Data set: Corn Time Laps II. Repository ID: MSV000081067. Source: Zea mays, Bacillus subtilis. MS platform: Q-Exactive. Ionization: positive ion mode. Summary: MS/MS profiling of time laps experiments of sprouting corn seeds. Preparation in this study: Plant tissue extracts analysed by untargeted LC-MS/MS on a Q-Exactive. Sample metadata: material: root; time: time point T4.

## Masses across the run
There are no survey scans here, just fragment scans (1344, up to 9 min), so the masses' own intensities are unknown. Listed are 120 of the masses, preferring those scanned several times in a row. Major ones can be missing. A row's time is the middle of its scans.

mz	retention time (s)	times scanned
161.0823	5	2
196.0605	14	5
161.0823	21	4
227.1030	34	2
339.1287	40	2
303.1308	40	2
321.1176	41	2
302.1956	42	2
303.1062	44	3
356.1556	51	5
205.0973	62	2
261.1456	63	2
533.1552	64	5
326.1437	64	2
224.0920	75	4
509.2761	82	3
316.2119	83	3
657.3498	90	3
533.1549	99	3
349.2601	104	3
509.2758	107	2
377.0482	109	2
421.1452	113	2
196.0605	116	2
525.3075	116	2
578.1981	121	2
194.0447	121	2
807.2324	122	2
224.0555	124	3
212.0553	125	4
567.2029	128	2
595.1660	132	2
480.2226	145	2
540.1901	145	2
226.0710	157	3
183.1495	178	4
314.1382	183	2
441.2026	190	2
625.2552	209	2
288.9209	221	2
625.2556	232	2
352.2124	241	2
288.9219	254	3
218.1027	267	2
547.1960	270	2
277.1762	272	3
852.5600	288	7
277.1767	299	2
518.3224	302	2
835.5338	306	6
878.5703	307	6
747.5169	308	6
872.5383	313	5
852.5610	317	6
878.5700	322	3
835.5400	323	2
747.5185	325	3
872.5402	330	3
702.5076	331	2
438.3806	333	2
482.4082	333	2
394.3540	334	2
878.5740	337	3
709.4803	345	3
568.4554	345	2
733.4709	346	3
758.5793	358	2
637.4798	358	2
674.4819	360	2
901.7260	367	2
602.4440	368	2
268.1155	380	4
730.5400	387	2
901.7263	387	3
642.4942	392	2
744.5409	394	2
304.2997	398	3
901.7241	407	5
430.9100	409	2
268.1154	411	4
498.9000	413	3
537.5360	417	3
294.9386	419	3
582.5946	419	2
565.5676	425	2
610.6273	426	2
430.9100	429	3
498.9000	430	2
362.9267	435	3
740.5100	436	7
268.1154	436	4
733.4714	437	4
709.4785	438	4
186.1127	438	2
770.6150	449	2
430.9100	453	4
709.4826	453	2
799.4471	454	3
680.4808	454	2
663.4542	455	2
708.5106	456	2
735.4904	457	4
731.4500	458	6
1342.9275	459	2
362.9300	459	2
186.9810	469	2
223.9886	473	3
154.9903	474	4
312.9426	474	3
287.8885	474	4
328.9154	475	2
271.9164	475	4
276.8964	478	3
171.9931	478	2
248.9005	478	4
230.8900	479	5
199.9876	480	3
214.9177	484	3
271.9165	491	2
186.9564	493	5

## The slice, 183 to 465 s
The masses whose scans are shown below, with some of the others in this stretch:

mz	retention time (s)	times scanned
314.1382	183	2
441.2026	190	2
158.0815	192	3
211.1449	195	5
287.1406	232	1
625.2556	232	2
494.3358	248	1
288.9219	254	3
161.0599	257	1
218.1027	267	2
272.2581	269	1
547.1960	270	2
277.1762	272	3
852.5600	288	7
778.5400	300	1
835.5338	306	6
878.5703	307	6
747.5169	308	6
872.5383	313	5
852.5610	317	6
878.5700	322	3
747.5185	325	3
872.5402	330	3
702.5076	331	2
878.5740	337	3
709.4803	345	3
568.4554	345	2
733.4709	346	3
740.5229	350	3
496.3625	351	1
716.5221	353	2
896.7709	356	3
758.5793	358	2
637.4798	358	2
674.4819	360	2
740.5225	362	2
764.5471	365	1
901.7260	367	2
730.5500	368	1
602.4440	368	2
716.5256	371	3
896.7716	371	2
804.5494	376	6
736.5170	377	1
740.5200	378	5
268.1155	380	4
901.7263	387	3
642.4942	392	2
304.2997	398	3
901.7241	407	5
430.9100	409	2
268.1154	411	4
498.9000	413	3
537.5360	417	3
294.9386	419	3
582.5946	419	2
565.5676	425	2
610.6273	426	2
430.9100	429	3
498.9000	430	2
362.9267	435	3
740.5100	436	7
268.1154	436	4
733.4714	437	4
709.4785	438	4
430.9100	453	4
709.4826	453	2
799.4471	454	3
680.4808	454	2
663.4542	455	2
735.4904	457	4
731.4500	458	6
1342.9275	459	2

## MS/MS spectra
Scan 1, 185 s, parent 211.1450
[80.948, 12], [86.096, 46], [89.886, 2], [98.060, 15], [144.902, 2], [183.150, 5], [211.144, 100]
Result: Precursor loses CO to 183.150. Peaks explained: 183.150 C10H19N2O+, 98.060 C5H8NO+, 86.096 C5H12N+. [M+H]+ of C11H18N2O2; a weak lead is Cyclo(proline-leucine), CC(C)CC1NC(=O)C2CCCN2C1=O or something close to it. (p = 0.53).
Ranked candidates for C11H18N2O2 [M+H]+:
  Cyclo(proline-leucine), CC(C)CC1NC(=O)C2CCCN2C1=O (0.44)
  something else (0.56)

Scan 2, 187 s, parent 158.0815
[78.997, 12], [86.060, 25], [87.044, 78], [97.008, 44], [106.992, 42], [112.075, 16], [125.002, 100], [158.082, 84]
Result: Precursor loses CH2O2 to 112.075. Tentative composition C7H12NO3+.

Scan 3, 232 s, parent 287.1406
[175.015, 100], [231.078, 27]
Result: Likely formula C14H23O4P ([M+H]+, ion C14H24O4P+). (p = 0.97)

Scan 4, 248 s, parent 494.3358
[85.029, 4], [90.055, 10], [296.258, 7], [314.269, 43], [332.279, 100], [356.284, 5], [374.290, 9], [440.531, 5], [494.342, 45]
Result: Assigned ions: 332.279 C18H38NO4+, 314.269 C18H36NO3+. Likely formula C24H47NO9 ([M+H]+, ion C24H48NO9+). (p = 0.97)

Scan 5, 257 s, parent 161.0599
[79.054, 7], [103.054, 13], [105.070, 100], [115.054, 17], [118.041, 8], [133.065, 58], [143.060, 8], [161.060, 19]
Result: Composition C10H9O2+; not identified further. (p = 1.00).
Ranked candidates for C10H8O2 [M+H]+:
  Viburtinal, Cc1cocc2c(C=O)ccc1-2 (0.09)
  3-methyl-1-benzofuran-7-carbaldehyde, Cc1coc2c(C=O)cccc12 (0.04)
  something else (0.87)

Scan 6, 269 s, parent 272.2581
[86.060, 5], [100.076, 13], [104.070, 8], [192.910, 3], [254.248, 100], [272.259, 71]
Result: Likely formula C16H33NO2 ([M+H]+, ion C16H34NO2+). (p = 0.97)

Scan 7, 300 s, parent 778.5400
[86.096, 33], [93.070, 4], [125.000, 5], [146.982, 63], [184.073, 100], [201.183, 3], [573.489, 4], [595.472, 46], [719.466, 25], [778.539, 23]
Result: Composition C42H78NNaO8P+; not identified further. (p = 0.97) Likely class: Glycerophospholipids.

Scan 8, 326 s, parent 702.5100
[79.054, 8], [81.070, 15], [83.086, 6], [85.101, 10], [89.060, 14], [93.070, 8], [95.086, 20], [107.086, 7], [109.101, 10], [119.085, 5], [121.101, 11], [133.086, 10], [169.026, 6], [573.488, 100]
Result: Assigned ions: 573.488 C37H65O4+, 121.101 C9H13+, 95.086 C7H11+, 81.070 C6H9+. Composition C38H73NO8P+; not identified further. (p = 0.99)

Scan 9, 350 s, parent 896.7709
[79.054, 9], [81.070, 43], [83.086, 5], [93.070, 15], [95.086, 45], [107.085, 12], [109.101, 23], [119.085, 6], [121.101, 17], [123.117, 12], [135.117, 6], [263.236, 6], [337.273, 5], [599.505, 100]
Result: triacylglycerol; TG 54:6; C57H98O6; [M+NH4]+.

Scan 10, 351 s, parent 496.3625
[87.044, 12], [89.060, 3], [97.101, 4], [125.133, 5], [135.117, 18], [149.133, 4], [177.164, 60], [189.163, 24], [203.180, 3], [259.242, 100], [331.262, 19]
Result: Likely formula C28H46O6 ([M+NH4]+, ion C28H50NO6+). (p = 0.98) Likely class: Prenol lipids.

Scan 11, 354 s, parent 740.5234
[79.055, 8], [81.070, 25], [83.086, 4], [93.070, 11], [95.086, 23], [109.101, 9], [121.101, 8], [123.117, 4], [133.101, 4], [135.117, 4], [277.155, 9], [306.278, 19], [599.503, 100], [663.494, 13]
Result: phosphatidylethanolamine; PE 36:4; C41H74NO8P; [M+H]+. Sum composition; the individual chains are not resolved.

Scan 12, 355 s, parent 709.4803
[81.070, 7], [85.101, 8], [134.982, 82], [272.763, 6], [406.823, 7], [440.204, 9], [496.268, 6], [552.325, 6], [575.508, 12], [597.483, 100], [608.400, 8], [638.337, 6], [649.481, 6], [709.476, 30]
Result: Likely formula C38H71O8P ([M+Na]+, ion C38H71NaO8P+). (p = 0.95) Likely class: Glycerophospholipids.

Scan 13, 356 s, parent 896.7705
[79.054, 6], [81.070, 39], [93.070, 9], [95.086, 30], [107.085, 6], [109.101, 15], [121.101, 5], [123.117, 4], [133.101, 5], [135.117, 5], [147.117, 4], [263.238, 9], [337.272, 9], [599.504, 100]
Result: Level 3: TG 54:6 | C57H98O6 | [M+NH4]+. Only the total of carbons and double bonds is known.

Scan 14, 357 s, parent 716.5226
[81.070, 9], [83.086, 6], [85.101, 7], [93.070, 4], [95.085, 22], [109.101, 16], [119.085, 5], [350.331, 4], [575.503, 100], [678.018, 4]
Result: [M+H]+ of PE 34:2, C39H74NO8P (rule-based lipid annotation).

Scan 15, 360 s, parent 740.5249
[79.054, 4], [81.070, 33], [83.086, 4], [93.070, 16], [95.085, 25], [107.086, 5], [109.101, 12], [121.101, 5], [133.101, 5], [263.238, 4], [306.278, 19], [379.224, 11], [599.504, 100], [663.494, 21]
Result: [M+H]+ of PE 36:4, C41H74NO8P (rule-based lipid annotation). Only the total of carbons and double bonds is known.

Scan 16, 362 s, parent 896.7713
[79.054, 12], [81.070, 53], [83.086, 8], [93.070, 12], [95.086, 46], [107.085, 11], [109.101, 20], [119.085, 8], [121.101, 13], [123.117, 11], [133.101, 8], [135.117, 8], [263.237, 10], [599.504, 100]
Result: Assigned ions: 599.504 C39H67O4+, 121.101 C9H13+, 109.101 C8H13+, 95.086 C7H11+, 93.070 C7H9+, 81.070 C6H9+. Level 3: TG 54:6 | C57H98O6 | [M+NH4]+.

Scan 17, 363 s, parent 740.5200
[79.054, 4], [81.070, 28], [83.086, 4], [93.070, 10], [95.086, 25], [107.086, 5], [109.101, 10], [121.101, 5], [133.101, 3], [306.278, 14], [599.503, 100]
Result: PE 36:4, C41H74NO8P, [M+H]+; phosphatidylethanolamine by its class-specific fragments.

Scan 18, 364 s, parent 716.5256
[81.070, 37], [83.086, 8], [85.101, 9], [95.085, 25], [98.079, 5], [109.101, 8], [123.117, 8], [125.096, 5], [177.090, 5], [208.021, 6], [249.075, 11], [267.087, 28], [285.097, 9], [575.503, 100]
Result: PE 34:2, C39H74NO8P, [M+H]+; phosphatidylethanolamine by its class-specific fragments.

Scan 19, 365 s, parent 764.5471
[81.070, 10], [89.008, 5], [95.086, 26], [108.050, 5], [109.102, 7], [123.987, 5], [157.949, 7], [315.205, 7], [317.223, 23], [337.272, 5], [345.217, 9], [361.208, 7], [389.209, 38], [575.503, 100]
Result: Level 3: PG 34:2 | C40H75O10P | [M+NH4]+. Sum composition; the individual chains are not resolved.

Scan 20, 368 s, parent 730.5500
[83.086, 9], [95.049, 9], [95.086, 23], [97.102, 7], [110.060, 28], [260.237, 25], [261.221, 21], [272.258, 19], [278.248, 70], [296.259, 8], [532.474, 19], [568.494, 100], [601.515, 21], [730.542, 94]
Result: Likely the lipid HexCer 34:2;O4 (C40H75NO10, [M+H]+). (p = 0.85)

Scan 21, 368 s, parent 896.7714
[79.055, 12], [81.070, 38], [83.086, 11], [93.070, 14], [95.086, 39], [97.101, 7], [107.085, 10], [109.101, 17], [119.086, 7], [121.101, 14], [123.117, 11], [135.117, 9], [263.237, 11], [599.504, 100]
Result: Level 3: TG 54:6 | C57H98O6 | [M+NH4]+. Sum composition; the individual chains are not resolved.

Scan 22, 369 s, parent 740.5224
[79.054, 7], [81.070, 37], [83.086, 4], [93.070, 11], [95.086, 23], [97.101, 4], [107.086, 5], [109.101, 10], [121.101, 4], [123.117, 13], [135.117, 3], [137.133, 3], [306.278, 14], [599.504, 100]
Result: Fragment formulas: 599.504 C39H67O4+, 306.278 C20H36NO+, 95.086 C7H11+, 81.070 C6H9+. phosphatidylethanolamine; PE 36:4; C41H74NO8P; [M+H]+.

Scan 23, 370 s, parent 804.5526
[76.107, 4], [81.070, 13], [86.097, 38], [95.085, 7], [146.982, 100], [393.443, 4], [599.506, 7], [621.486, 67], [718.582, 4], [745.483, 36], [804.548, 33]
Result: Peaks explained: 146.982 C2H5NaO4P+, 86.097 C5H12N+. Likely formula C44H80NO8P ([M+Na]+, ion C44H80NNaO8P+). (p = 0.96) Likely class: Glycerophospholipids.

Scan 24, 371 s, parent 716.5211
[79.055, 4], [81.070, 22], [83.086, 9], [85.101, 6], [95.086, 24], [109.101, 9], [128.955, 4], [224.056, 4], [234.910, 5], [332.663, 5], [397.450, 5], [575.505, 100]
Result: [M+H]+ of PE 34:2, C39H74NO8P (rule-based lipid annotation).

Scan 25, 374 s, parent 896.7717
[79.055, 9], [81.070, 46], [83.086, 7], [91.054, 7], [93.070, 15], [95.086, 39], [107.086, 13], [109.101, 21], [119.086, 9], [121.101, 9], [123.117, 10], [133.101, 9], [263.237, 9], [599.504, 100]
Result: Lipid: TG 54:6 (C57H98O6, [M+NH4]+).

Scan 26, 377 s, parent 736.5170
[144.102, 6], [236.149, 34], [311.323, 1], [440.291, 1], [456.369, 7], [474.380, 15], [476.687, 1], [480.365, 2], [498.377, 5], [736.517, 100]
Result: DGTS 35:9, C45H69NO7, [M+H]+; DGTS or DGTA betaine lipid by its class-specific fragments. Sum composition; the individual chains are not resolved.

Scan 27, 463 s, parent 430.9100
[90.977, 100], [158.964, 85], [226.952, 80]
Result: Reads as salt cluster ion. (p = 0.80)

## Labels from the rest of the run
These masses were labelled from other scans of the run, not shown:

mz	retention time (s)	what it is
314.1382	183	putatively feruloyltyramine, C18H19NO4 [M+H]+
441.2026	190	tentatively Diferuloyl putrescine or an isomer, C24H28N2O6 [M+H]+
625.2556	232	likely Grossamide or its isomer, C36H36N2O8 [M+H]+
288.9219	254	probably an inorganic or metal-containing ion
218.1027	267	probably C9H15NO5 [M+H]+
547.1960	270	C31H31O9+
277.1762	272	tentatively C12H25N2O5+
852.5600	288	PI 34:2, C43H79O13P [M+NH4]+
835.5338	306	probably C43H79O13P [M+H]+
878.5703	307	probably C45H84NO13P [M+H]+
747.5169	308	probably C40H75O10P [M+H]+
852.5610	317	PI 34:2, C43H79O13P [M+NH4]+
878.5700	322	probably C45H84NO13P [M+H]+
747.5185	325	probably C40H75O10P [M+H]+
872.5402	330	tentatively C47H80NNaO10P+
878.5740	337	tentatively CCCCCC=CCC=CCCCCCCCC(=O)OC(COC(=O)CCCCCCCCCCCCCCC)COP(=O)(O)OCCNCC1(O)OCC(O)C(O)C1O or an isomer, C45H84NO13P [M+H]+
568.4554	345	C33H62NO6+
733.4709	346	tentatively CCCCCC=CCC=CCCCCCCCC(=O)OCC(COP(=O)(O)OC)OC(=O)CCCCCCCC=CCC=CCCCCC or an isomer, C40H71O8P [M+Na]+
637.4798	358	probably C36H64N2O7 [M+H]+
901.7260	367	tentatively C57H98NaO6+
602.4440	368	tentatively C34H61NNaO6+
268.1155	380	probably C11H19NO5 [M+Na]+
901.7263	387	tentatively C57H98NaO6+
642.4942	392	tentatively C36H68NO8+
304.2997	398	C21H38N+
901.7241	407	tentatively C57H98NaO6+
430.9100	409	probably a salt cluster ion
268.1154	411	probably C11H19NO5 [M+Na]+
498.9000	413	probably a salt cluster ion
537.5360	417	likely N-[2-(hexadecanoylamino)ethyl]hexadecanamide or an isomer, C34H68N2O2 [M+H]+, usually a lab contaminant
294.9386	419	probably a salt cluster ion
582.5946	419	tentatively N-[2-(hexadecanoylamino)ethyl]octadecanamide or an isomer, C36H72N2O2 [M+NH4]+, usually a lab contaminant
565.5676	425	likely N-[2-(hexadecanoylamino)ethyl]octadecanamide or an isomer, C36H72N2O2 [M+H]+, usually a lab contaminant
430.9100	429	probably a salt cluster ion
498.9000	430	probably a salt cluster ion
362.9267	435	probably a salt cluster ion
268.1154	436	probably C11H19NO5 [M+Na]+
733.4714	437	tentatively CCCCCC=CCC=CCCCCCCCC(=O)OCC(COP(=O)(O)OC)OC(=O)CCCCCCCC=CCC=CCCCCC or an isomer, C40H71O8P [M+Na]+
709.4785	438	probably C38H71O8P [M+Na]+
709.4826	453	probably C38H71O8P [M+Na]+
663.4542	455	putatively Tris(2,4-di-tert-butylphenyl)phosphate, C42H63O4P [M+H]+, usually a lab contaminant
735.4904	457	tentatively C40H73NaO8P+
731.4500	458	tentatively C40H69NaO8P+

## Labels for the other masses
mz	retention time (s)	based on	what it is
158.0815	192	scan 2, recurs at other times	tentatively C7H12NO3+ (perhaps background, or a peak's tail)
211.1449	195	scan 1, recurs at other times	tentatively Cyclo(proline-leucine) or an isomer, C11H18N2O2 [M+H]+ (perhaps background, or a peak's tail)
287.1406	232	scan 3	probably C14H23O4P [M+H]+
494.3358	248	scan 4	probably C24H47NO9 [M+H]+
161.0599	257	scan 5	C10H9O2+
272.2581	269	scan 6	probably C16H33NO2 [M+H]+
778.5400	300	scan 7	C42H78NNaO8P+
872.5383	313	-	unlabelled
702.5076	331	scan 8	C38H73NO8P+
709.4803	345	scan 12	probably C38H71O8P [M+Na]+
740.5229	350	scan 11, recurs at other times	PE 36:4, C41H74NO8P [M+H]+ (perhaps background, or a peak's tail)
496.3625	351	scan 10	probably C28H46O6 [M+NH4]+
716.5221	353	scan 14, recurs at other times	PE 34:2, C39H74NO8P [M+H]+ (perhaps background, or a peak's tail)
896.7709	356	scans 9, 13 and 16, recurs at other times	TG 54:6, C57H98O6 [M+NH4]+ (perhaps background, or a peak's tail)
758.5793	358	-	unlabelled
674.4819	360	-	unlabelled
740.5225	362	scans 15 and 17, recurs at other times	PE 36:4, C41H74NO8P [M+H]+ (perhaps background, or a peak's tail)
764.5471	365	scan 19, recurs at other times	PG 34:2 or its isomer BMP, C40H75O10P [M+NH4]+ (perhaps background, or a peak's tail)
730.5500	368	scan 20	likely HexCer 34:2;O4, C40H75NO10 [M+H]+
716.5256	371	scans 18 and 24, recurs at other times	PE 34:2, C39H74NO8P [M+H]+ (perhaps background, or a peak's tail)
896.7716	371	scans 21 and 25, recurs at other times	TG 54:6, C57H98O6 [M+NH4]+ (perhaps background, or a peak's tail)
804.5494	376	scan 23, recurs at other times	probably C44H80NO8P [M+Na]+ (perhaps background, or a peak's tail)
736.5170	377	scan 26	DGTS 35:9, C45H69NO7 [M+H]+
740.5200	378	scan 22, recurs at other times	PE 36:4, C41H74NO8P [M+H]+ (perhaps background, or a peak's tail)
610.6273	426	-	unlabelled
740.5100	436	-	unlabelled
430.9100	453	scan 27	probably a salt cluster ion
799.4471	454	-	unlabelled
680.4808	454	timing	probably [M+NH4]+ of the molecule that gives 663.4542 (putatively Tris(2,4-di-tert-butylphenyl)phosphate), usually a lab contaminant
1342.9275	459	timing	probably [2M+NH4]+ of the molecule that gives 663.4542 (putatively Tris(2,4-di-tert-butylphenyl)phosphate), usually a lab contaminant

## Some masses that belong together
- At 455 s, 3 masses probably come from one molecule, putatively Tris(2,4-di-tert-butylphenyl)phosphate (C42H63O4P), usually a lab contaminant: 663.4542 [M+H]+, 680.4808 [M+NH4]+ and 1342.9275 [2M+NH4]+.